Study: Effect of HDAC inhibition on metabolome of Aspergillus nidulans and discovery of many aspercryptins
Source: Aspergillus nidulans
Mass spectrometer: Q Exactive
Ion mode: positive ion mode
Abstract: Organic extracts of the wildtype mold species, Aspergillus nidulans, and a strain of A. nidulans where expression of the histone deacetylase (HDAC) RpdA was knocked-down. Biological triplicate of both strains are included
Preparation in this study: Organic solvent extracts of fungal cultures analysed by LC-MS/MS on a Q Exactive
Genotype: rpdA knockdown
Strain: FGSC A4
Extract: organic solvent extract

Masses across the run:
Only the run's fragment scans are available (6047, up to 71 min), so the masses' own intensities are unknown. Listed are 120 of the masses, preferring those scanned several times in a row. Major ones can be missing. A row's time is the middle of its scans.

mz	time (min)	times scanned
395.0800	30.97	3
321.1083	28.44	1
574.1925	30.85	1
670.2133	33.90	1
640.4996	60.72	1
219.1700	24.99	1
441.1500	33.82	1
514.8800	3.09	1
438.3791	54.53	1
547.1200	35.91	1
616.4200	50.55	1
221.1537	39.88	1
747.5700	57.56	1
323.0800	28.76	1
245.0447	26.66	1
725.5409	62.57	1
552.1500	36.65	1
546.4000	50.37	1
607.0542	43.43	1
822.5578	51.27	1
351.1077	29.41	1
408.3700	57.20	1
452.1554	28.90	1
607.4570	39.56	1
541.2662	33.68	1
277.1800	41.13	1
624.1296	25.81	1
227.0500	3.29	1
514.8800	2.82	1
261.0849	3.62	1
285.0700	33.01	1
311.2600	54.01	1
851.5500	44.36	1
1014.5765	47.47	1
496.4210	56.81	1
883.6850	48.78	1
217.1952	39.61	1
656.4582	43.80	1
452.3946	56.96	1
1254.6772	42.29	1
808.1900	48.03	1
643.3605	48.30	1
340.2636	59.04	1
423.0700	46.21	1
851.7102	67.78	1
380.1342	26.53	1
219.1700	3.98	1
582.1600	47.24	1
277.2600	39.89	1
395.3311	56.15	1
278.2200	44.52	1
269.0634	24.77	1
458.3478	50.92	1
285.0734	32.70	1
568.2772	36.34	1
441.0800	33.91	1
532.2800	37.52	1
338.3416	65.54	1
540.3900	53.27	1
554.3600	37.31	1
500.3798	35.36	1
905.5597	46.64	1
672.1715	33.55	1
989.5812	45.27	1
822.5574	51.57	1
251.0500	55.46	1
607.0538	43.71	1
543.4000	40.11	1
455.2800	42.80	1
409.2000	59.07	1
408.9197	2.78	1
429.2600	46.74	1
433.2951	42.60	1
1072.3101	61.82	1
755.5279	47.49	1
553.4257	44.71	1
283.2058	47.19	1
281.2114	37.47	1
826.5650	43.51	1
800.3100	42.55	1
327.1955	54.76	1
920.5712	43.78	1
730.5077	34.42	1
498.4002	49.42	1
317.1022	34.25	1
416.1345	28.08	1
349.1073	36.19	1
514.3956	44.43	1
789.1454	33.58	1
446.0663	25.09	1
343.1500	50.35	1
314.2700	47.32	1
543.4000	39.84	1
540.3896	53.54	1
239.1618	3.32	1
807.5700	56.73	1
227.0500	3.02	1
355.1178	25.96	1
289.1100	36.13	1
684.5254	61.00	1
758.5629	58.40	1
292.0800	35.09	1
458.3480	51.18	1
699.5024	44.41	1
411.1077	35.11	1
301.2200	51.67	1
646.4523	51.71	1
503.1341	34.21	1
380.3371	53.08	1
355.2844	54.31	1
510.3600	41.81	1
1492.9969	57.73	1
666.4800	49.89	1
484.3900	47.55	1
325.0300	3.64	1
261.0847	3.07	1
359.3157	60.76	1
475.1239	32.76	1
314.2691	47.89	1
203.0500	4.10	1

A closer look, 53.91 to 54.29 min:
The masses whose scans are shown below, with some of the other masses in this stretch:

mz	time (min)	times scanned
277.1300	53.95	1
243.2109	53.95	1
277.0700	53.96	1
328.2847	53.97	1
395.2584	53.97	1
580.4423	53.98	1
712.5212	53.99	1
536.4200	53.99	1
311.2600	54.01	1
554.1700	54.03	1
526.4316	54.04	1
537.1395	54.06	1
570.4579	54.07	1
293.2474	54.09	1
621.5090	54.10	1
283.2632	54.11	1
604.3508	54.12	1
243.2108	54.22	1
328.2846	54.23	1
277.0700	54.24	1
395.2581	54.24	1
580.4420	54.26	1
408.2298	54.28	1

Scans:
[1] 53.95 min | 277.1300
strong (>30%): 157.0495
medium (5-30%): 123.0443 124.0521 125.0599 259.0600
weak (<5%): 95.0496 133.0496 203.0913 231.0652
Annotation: Tentatively Triethyl citrate, CCOC(=O)CC(O)(CC(=O)OCC)C(=O)OCC or a related isomer (C12H20O7, [M+H]+).
Peaks: 123.0443 = C7H7O2+ | 124.0521 = C7H8O2+• | 125.0599 = C7H9O2+ | 157.0495 = C7H9O4+

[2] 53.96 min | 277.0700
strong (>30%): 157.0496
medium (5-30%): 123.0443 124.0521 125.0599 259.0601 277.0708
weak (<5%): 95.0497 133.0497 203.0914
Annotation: Best ion formula, uncertain: C14H13O6+.
Peaks: 123.0443 = C7H7O2+ | 124.0521 = C7H8O2+• | 125.0599 = C7H9O2+ | 157.0496 = C7H9O4+ | 259.0601 = C14H11O5+ | 277.0708 = precursor

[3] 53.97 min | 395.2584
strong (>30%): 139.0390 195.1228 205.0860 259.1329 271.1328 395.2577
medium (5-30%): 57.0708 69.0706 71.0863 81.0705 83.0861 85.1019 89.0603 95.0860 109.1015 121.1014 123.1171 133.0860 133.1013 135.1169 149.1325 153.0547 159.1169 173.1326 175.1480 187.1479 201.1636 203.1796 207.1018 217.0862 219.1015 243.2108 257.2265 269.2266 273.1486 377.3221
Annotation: Best ion formula, uncertain: C26H35O3+.
Peaks: 57.0708 = C4H9+ | 69.0706 = C5H9+ | 71.0863 = C5H11+ | 81.0705 = C6H9+ | 83.0861 = C6H11+ | 85.1019 = C6H13+ | 95.0860 = C7H11+ | 109.1015 = C8H13+ | 121.1014 = C9H13+ | 123.1171 = C9H15+ | 133.1013 = C10H13+ | 135.1169 = C10H15+ | 139.0390 = C7H7O3+ | 149.1325 = C11H17+ | 153.0547 = C8H9O3+ | 159.1169 = C12H15+ | 173.1326 = C13H17+ | 175.1480 = C13H19+ | 187.1479 = C14H19+ | 201.1636 = C15H21+ | 203.1796 = C15H23+ | 205.0860 = C12H13O3+ | 207.1018 = C12H15O3+ | 217.0862 = C13H13O3+ | 219.1015 = C13H15O3+ | 243.2108 = C18H27+ | 257.2265 = C19H29+ | 259.1329 = C16H19O3+ | 269.2266 = C20H29+ | 271.1328 = C17H19O3+ | 273.1486 = C17H21O3+ | 395.2577 = precursor

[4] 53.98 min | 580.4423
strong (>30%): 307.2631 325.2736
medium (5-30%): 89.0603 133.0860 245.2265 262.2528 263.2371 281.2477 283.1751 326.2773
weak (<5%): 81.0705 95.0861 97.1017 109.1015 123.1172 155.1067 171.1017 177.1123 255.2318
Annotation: Ion C30H62NO9+, likely [M+NH4]+ of C30H58O9; structure open.
Chance of each structure for C30H58O9 [M+NH4]+: CCCCCCCCC1OC1CCCCCCCC(=O)OCCOCCOCCOCCOCCOCCO (in silico), p=0.07 | CCCCCCC(O)CC=CCCCCCCCC(=O)OCCOCCOCCOCCOCCOCCO (in silico), p=0.03 | not listed, p=0.90
Peaks: 89.0603 = C4H9O2+ | 95.0861 = C7H11+ | 133.0860 = C6H13O3+ | 155.1067 = C9H15O2+ | 171.1017 = C9H15O3+ | 177.1123 = C8H17O4+ | 245.2265 = C18H29+ | 262.2528 = C18H32N+ | 263.2371 = C18H31O+ | 281.2477 = C18H33O2+ | 283.1751 = C12H27O7+ | 307.2631 = C20H35O2+

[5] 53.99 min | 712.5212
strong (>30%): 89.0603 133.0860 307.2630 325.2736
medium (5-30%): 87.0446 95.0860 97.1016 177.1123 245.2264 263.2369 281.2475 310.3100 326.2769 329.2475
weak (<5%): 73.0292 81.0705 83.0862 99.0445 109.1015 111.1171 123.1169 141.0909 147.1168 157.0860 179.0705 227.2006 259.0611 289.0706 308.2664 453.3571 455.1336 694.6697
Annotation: Ion C36H74NO12+, likely [M+NH4]+ of C36H70O12; structure open.

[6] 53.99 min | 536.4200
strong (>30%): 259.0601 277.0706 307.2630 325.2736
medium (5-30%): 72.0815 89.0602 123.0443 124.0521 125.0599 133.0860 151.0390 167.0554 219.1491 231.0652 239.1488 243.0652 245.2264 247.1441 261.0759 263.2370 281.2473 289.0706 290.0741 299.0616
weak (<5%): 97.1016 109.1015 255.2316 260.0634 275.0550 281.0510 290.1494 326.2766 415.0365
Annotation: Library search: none. No formula scored well. Low-mass fragments fit 151.0390 C8H7O3+, 133.0860 C6H13O3+, 125.0599 C7H9O2+, 123.0443 C7H7O2+, 89.0602 C4H9O2+, 72.0815 C4H10N+.

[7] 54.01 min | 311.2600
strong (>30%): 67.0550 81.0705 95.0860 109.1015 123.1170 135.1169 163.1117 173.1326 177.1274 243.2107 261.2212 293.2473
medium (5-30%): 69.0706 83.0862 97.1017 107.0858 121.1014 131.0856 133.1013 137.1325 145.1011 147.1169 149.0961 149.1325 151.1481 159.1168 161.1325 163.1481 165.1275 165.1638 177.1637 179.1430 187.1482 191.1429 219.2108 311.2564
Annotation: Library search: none. No formula scored well. Low-mass fragments fit 165.1638 C12H21+, 163.1481 C12H19+, 151.1481 C11H19+, 149.1325 C11H17+, 137.1325 C10H17+, 135.1169 C10H15+, 123.1170 C9H15+, 121.1014 C9H13+, 109.1015 C8H13+, 107.0858 C8H11+, 97.1017 C7H13+, 95.0860 C7H11+, 83.0862 C6H11+, 81.0705 C6H9+, 69.0706 C5H9+, 67.0550 C5H7+.

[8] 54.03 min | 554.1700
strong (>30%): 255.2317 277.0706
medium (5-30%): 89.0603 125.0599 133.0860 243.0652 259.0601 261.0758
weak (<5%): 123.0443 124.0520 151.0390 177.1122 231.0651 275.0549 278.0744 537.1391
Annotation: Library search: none. No formula scored well. Low-mass fragments fit 133.0860 C6H13O3+, 125.0599 C7H9O2+, 89.0603 C4H9O2+. Often a marker: 89.0603 (polyethylene glycol unit); isomers are possible.

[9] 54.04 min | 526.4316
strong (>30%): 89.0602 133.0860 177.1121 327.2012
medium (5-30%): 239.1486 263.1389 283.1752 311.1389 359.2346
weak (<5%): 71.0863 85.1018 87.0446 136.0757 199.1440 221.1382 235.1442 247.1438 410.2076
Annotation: Ion C27H60NO8+, likely [M+NH4]+ of C27H56O8; structure open. Class: Organooxygen compounds.
Chance of each structure for C27H56O8 [M+NH4]+: CCCCCCCCCCCCCOCCOCCOCCOCCOCCOCCOCCO, p=0.19 | CCCCCCCCCCCC(C)OCCOCCOCCOCCOCCOCCOCCO (in silico), p=0.10 | not listed, p=0.71
Peaks: 283.1752 = C12H27O7+

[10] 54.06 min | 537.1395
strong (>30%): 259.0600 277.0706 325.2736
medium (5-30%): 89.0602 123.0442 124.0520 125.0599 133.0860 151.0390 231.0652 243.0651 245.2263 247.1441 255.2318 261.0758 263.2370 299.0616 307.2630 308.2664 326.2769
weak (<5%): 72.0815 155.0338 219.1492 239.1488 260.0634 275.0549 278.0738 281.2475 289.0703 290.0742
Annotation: Ion C28H25O11+, likely [M+H]+ of C28H24O11; structure open.

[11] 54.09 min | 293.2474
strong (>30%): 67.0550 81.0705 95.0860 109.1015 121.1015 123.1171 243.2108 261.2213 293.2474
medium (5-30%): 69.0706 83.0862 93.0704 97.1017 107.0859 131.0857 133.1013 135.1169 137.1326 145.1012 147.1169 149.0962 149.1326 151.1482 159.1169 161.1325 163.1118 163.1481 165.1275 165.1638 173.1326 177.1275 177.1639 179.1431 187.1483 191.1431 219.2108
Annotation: Best ion formula, uncertain: C19H33O2+. This scan alone may not settle the call.
Peaks: 67.0550 = C5H7+ | 69.0706 = C5H9+ | 81.0705 = C6H9+ | 83.0862 = C6H11+ | 93.0704 = C7H9+ | 95.0860 = C7H11+ | 97.1017 = C7H13+ | 107.0859 = C8H11+ | 109.1015 = C8H13+ | 121.1015 = C9H13+ | 123.1171 = C9H15+ | 131.0857 = C10H11+ | 133.1013 = C10H13+ | 135.1169 = C10H15+ | 137.1326 = C10H17+ | 145.1012 = C11H13+ | 147.1169 = C11H15+ | 149.0962 = C10H13O+ | 149.1326 = C11H17+ | 151.1482 = C11H19+ | 159.1169 = C12H15+ | 161.1325 = C12H17+ | 163.1118 = C11H15O+ | 163.1481 = C12H19+ | 165.1275 = C11H17O+ | 165.1638 = C12H21+ | 177.1275 = C12H17O+ | 177.1639 = C13H21+ | 179.1431 = C12H19O+ | 191.1431 = C13H19O+ | 219.2108 = C16H27+ | 243.2108 = C18H27+ | 261.2213 = C18H29O+ | 293.2474 = precursor

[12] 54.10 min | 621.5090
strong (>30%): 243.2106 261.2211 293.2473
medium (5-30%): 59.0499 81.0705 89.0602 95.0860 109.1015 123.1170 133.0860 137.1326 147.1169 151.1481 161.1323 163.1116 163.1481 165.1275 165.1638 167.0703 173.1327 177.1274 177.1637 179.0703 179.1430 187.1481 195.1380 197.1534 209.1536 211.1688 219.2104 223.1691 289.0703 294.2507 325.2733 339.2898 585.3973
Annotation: The ion is C38H69O6+.
Peaks: 59.0499 = C3H7O+ | 81.0705 = C6H9+ | 95.0860 = C7H11+ | 109.1015 = C8H13+ | 123.1170 = C9H15+ | 137.1326 = C10H17+ | 147.1169 = C11H15+ | 151.1481 = C11H19+ | 161.1323 = C12H17+ | 163.1116 = C11H15O+ | 163.1481 = C12H19+ | 165.1275 = C11H17O+ | 165.1638 = C12H21+ | 167.0703 = C9H11O3+ | 173.1327 = C13H17+ | 177.1274 = C12H17O+ | 177.1637 = C13H21+ | 179.0703 = C10H11O3+ | 179.1430 = C12H19O+ | 187.1481 = C14H19+ | 195.1380 = C12H19O2+ | 197.1534 = C12H21O2+ | 209.1536 = C13H21O2+ | 223.1691 = C14H23O2+ | 243.2106 = C18H27+ | 339.2898 = C21H39O3+

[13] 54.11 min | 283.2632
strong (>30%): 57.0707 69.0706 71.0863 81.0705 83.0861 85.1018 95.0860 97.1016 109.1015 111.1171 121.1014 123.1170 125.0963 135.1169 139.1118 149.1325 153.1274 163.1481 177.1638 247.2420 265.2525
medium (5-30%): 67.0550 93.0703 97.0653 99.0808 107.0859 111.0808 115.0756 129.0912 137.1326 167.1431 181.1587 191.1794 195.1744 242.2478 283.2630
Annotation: The ion is C18H35O2+.
Peaks: 57.0707 = C4H9+ | 67.0550 = C5H7+ | 69.0706 = C5H9+ | 71.0863 = C5H11+ | 81.0705 = C6H9+ | 83.0861 = C6H11+ | 85.1018 = C6H13+ | 93.0703 = C7H9+ | 95.0860 = C7H11+ | 97.0653 = C6H9O+ | 97.1016 = C7H13+ | 99.0808 = C6H11O+ | 107.0859 = C8H11+ | 109.1015 = C8H13+ | 111.0808 = C7H11O+ | 111.1171 = C8H15+ | 115.0756 = C6H11O2+ | 121.1014 = C9H13+ | 123.1170 = C9H15+ | 125.0963 = C8H13O+ | 129.0912 = C7H13O2+ | 135.1169 = C10H15+ | 137.1326 = C10H17+ | 139.1118 = C9H15O+ | 149.1325 = C11H17+ | 153.1274 = C10H17O+ | 167.1431 = C11H19O+ | 181.1587 = C12H21O+ | 195.1744 = C13H23O+ | 247.2420 = C18H31+ | 265.2525 = C18H33O+ | 283.2630 = precursor

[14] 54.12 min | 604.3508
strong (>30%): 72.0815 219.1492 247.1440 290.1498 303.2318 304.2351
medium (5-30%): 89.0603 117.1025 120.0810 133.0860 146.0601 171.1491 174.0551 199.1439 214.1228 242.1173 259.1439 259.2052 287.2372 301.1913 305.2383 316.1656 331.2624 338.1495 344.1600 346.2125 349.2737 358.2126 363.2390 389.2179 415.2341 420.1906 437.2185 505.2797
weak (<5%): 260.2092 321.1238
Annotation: Tentatively Nidulanin A, C=CC(C)(C)Nc1ccccc1C(=O)CC1NC(=O)C(C(C)C)NC(=O)C(C(C)C)NC(=O)C(Cc2ccccc2)NC1=O or a related isomer (C34H45N5O5, [M+H]+). Class: Carboxylic acids and derivatives.
Chance of each structure for C34H45N5O5 [M+H]+: Nidulanin A, C=CC(C)(C)Nc1ccccc1C(=O)CC1NC(=O)C(C(C)C)NC(=O)C(C(C)C)NC(=O)C(Cc2ccccc2)NC1=O, p=0.39 | C=CC(C)(C)Nc1ccccc1C(=O)CC1NC(=O)C(Cc2ccccc2)NC(=O)C(C(C)C)NC(=O)C(C(C)C)NC1=O, p=0.16 | not listed, p=0.45
Peaks: 72.0815 = C4H10N+ | 117.1025 = C5H13N2O+ | 120.0810 = C8H10N+ | 146.0601 = C9H8NO+ | 171.1491 = C9H19N2O+ | 174.0551 = C10H8NO2+ | 199.1439 = C10H19N2O2+ | 214.1228 = C14H16NO+ | 219.1492 = C13H19N2O+ | 242.1173 = C13H14N4O+• | 260.2092 = C11H26N5O2+ | 287.2372 = C20H31O+ | 301.1913 = C18H25N2O2+ | 303.2318 = C18H29N3O+• | 304.2351 = C13H30N5O3+ | 316.1656 = C17H22N3O3+ | 321.1238 = C19H17N2O3+ | 346.2125 = C19H28N3O3+ | 358.2126 = C20H28N3O3+ | 363.2390 = C19H31N4O3+ | 415.2341 = C22H31N4O4+ | 437.2185 = C24H29N4O4+

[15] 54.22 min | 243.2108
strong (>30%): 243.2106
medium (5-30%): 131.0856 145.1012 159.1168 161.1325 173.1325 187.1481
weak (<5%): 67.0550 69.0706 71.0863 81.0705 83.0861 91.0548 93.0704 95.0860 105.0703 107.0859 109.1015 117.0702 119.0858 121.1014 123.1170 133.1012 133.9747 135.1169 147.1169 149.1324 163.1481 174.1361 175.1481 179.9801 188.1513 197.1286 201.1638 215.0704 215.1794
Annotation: The ion is C18H27+.
Peaks: 67.0550 = C5H7+ | 69.0706 = C5H9+ | 71.0863 = C5H11+ | 81.0705 = C6H9+ | 83.0861 = C6H11+ | 91.0548 = C7H7+ | 93.0704 = C7H9+ | 95.0860 = C7H11+ | 105.0703 = C8H9+ | 107.0859 = C8H11+ | 109.1015 = C8H13+ | 117.0702 = C9H9+ | 119.0858 = C9H11+ | 121.1014 = C9H13+ | 123.1170 = C9H15+ | 131.0856 = C10H11+ | 133.1012 = C10H13+ | 135.1169 = C10H15+ | 145.1012 = C11H13+ | 147.1169 = C11H15+ | 149.1324 = C11H17+ | 159.1168 = C12H15+ | 161.1325 = C12H17+ | 163.1481 = C12H19+ | 173.1325 = C13H17+ | 175.1481 = C13H19+ | 187.1481 = C14H19+ | 201.1638 = C15H21+ | 215.1794 = C16H23+ | 243.2106 = precursor

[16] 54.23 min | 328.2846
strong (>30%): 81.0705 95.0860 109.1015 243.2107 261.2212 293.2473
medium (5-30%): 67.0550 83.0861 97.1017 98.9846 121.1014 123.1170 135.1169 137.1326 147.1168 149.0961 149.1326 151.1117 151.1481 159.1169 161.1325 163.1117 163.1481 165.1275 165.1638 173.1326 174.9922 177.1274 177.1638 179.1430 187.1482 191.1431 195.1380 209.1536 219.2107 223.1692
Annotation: Ion C19H38NO3+, likely [M+NH4]+ of C19H34O3; structure open. Class: Fatty Acyls.
Peaks: 67.0550 = C5H7+ | 81.0705 = C6H9+ | 83.0861 = C6H11+ | 95.0860 = C7H11+ | 97.1017 = C7H13+ | 109.1015 = C8H13+ | 121.1014 = C9H13+ | 123.1170 = C9H15+ | 135.1169 = C10H15+ | 137.1326 = C10H17+ | 147.1168 = C11H15+ | 149.0961 = C10H13O+ | 149.1326 = C11H17+ | 151.1117 = C10H15O+ | 151.1481 = C11H19+ | 159.1169 = C12H15+ | 161.1325 = C12H17+ | 163.1117 = C11H15O+ | 163.1481 = C12H19+ | 165.1275 = C11H17O+ | 165.1638 = C12H21+ | 173.1326 = C13H17+ | 177.1274 = C12H17O+ | 177.1638 = C13H21+ | 179.1430 = C12H19O+ | 219.2107 = C16H27+ | 243.2107 = C18H27+ | 261.2212 = C18H29O+

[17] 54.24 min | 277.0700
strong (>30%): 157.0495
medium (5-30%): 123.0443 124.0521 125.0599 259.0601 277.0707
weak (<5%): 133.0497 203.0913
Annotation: Best ion formula, uncertain: C14H13O6+.
Peaks: 123.0443 = C7H7O2+ | 124.0521 = C7H8O2+• | 125.0599 = C7H9O2+ | 157.0495 = C7H9O4+ | 259.0601 = C14H11O5+ | 277.0707 = precursor

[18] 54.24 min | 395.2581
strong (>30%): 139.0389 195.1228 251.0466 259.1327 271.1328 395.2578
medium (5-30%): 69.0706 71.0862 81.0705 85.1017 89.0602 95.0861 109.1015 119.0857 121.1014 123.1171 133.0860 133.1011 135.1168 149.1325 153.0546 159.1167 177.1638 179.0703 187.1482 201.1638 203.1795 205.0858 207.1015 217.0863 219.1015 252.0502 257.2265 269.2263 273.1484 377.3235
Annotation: Best ion formula, uncertain: C26H35O3+.
Peaks: 69.0706 = C5H9+ | 71.0862 = C5H11+ | 81.0705 = C6H9+ | 85.1017 = C6H13+ | 95.0861 = C7H11+ | 109.1015 = C8H13+ | 119.0857 = C9H11+ | 121.1014 = C9H13+ | 123.1171 = C9H15+ | 133.1011 = C10H13+ | 135.1168 = C10H15+ | 139.0389 = C7H7O3+ | 149.1325 = C11H17+ | 153.0546 = C8H9O3+ | 159.1167 = C12H15+ | 177.1638 = C13H21+ | 179.0703 = C10H11O3+ | 187.1482 = C14H19+ | 201.1638 = C15H21+ | 203.1795 = C15H23+ | 205.0858 = C12H13O3+ | 207.1015 = C12H15O3+ | 217.0863 = C13H13O3+ | 219.1015 = C13H15O3+ | 257.2265 = C19H29+ | 269.2263 = C20H29+ | 271.1328 = C17H19O3+ | 395.2578 = precursor

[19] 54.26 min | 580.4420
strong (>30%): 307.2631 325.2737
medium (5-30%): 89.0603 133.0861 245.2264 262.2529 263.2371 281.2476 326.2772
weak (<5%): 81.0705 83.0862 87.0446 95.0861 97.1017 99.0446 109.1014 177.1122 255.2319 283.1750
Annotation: The ion is C30H62NO9+.
Peaks: 89.0603 = C4H9O2+ | 133.0861 = C6H13O3+ | 177.1122 = C8H17O4+ | 245.2264 = C18H29+ | 262.2529 = C18H32N+ | 263.2371 = C18H31O+ | 281.2476 = C18H33O2+ | 283.1750 = C12H27O7+ | 307.2631 = C20H35O2+

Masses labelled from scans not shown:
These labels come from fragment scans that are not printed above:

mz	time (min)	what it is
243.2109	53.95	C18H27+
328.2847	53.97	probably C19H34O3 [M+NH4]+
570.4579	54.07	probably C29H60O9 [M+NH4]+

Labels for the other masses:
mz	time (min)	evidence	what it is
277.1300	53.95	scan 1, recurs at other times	tentatively Triethyl citrate or an isomer, C12H20O7 [M+H]+, usually a lab contaminant (perhaps background, or a peak's tail)
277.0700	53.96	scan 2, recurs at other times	tentatively C14H13O6+ (perhaps background, or a peak's tail)
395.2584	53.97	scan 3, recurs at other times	tentatively C26H35O3+ (perhaps background, or a peak's tail)
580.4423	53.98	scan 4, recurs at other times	probably C30H58O9 [M+NH4]+ (perhaps background, or a peak's tail)
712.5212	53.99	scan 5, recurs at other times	probably C36H70O12 [M+NH4]+ (perhaps background, or a peak's tail)
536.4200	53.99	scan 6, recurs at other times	no label (perhaps background, or a peak's tail)
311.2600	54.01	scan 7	no label
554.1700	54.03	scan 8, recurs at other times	no label (perhaps background, or a peak's tail)
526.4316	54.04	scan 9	probably C27H56O8 [M+NH4]+, in a PEG-type series, so probably a contaminant
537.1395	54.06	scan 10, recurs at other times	probably C28H24O11 [M+H]+ (perhaps background, or a peak's tail)
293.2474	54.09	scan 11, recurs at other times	tentatively C19H33O2+ (perhaps background, or a peak's tail)
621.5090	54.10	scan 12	C38H69O6+
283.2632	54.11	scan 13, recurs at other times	C18H35O2+ (perhaps background, or a peak's tail)
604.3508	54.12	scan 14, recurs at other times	tentatively Nidulanin A or an isomer, C34H45N5O5 [M+H]+ (perhaps background, or a peak's tail)
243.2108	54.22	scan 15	C18H27+
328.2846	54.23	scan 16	probably C19H34O3 [M+NH4]+
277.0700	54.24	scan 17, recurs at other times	tentatively C14H13O6+ (perhaps background, or a peak's tail)
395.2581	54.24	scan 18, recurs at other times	tentatively C26H35O3+ (perhaps background, or a peak's tail)
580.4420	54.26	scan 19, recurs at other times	C30H62NO9+ (perhaps background, or a peak's tail)
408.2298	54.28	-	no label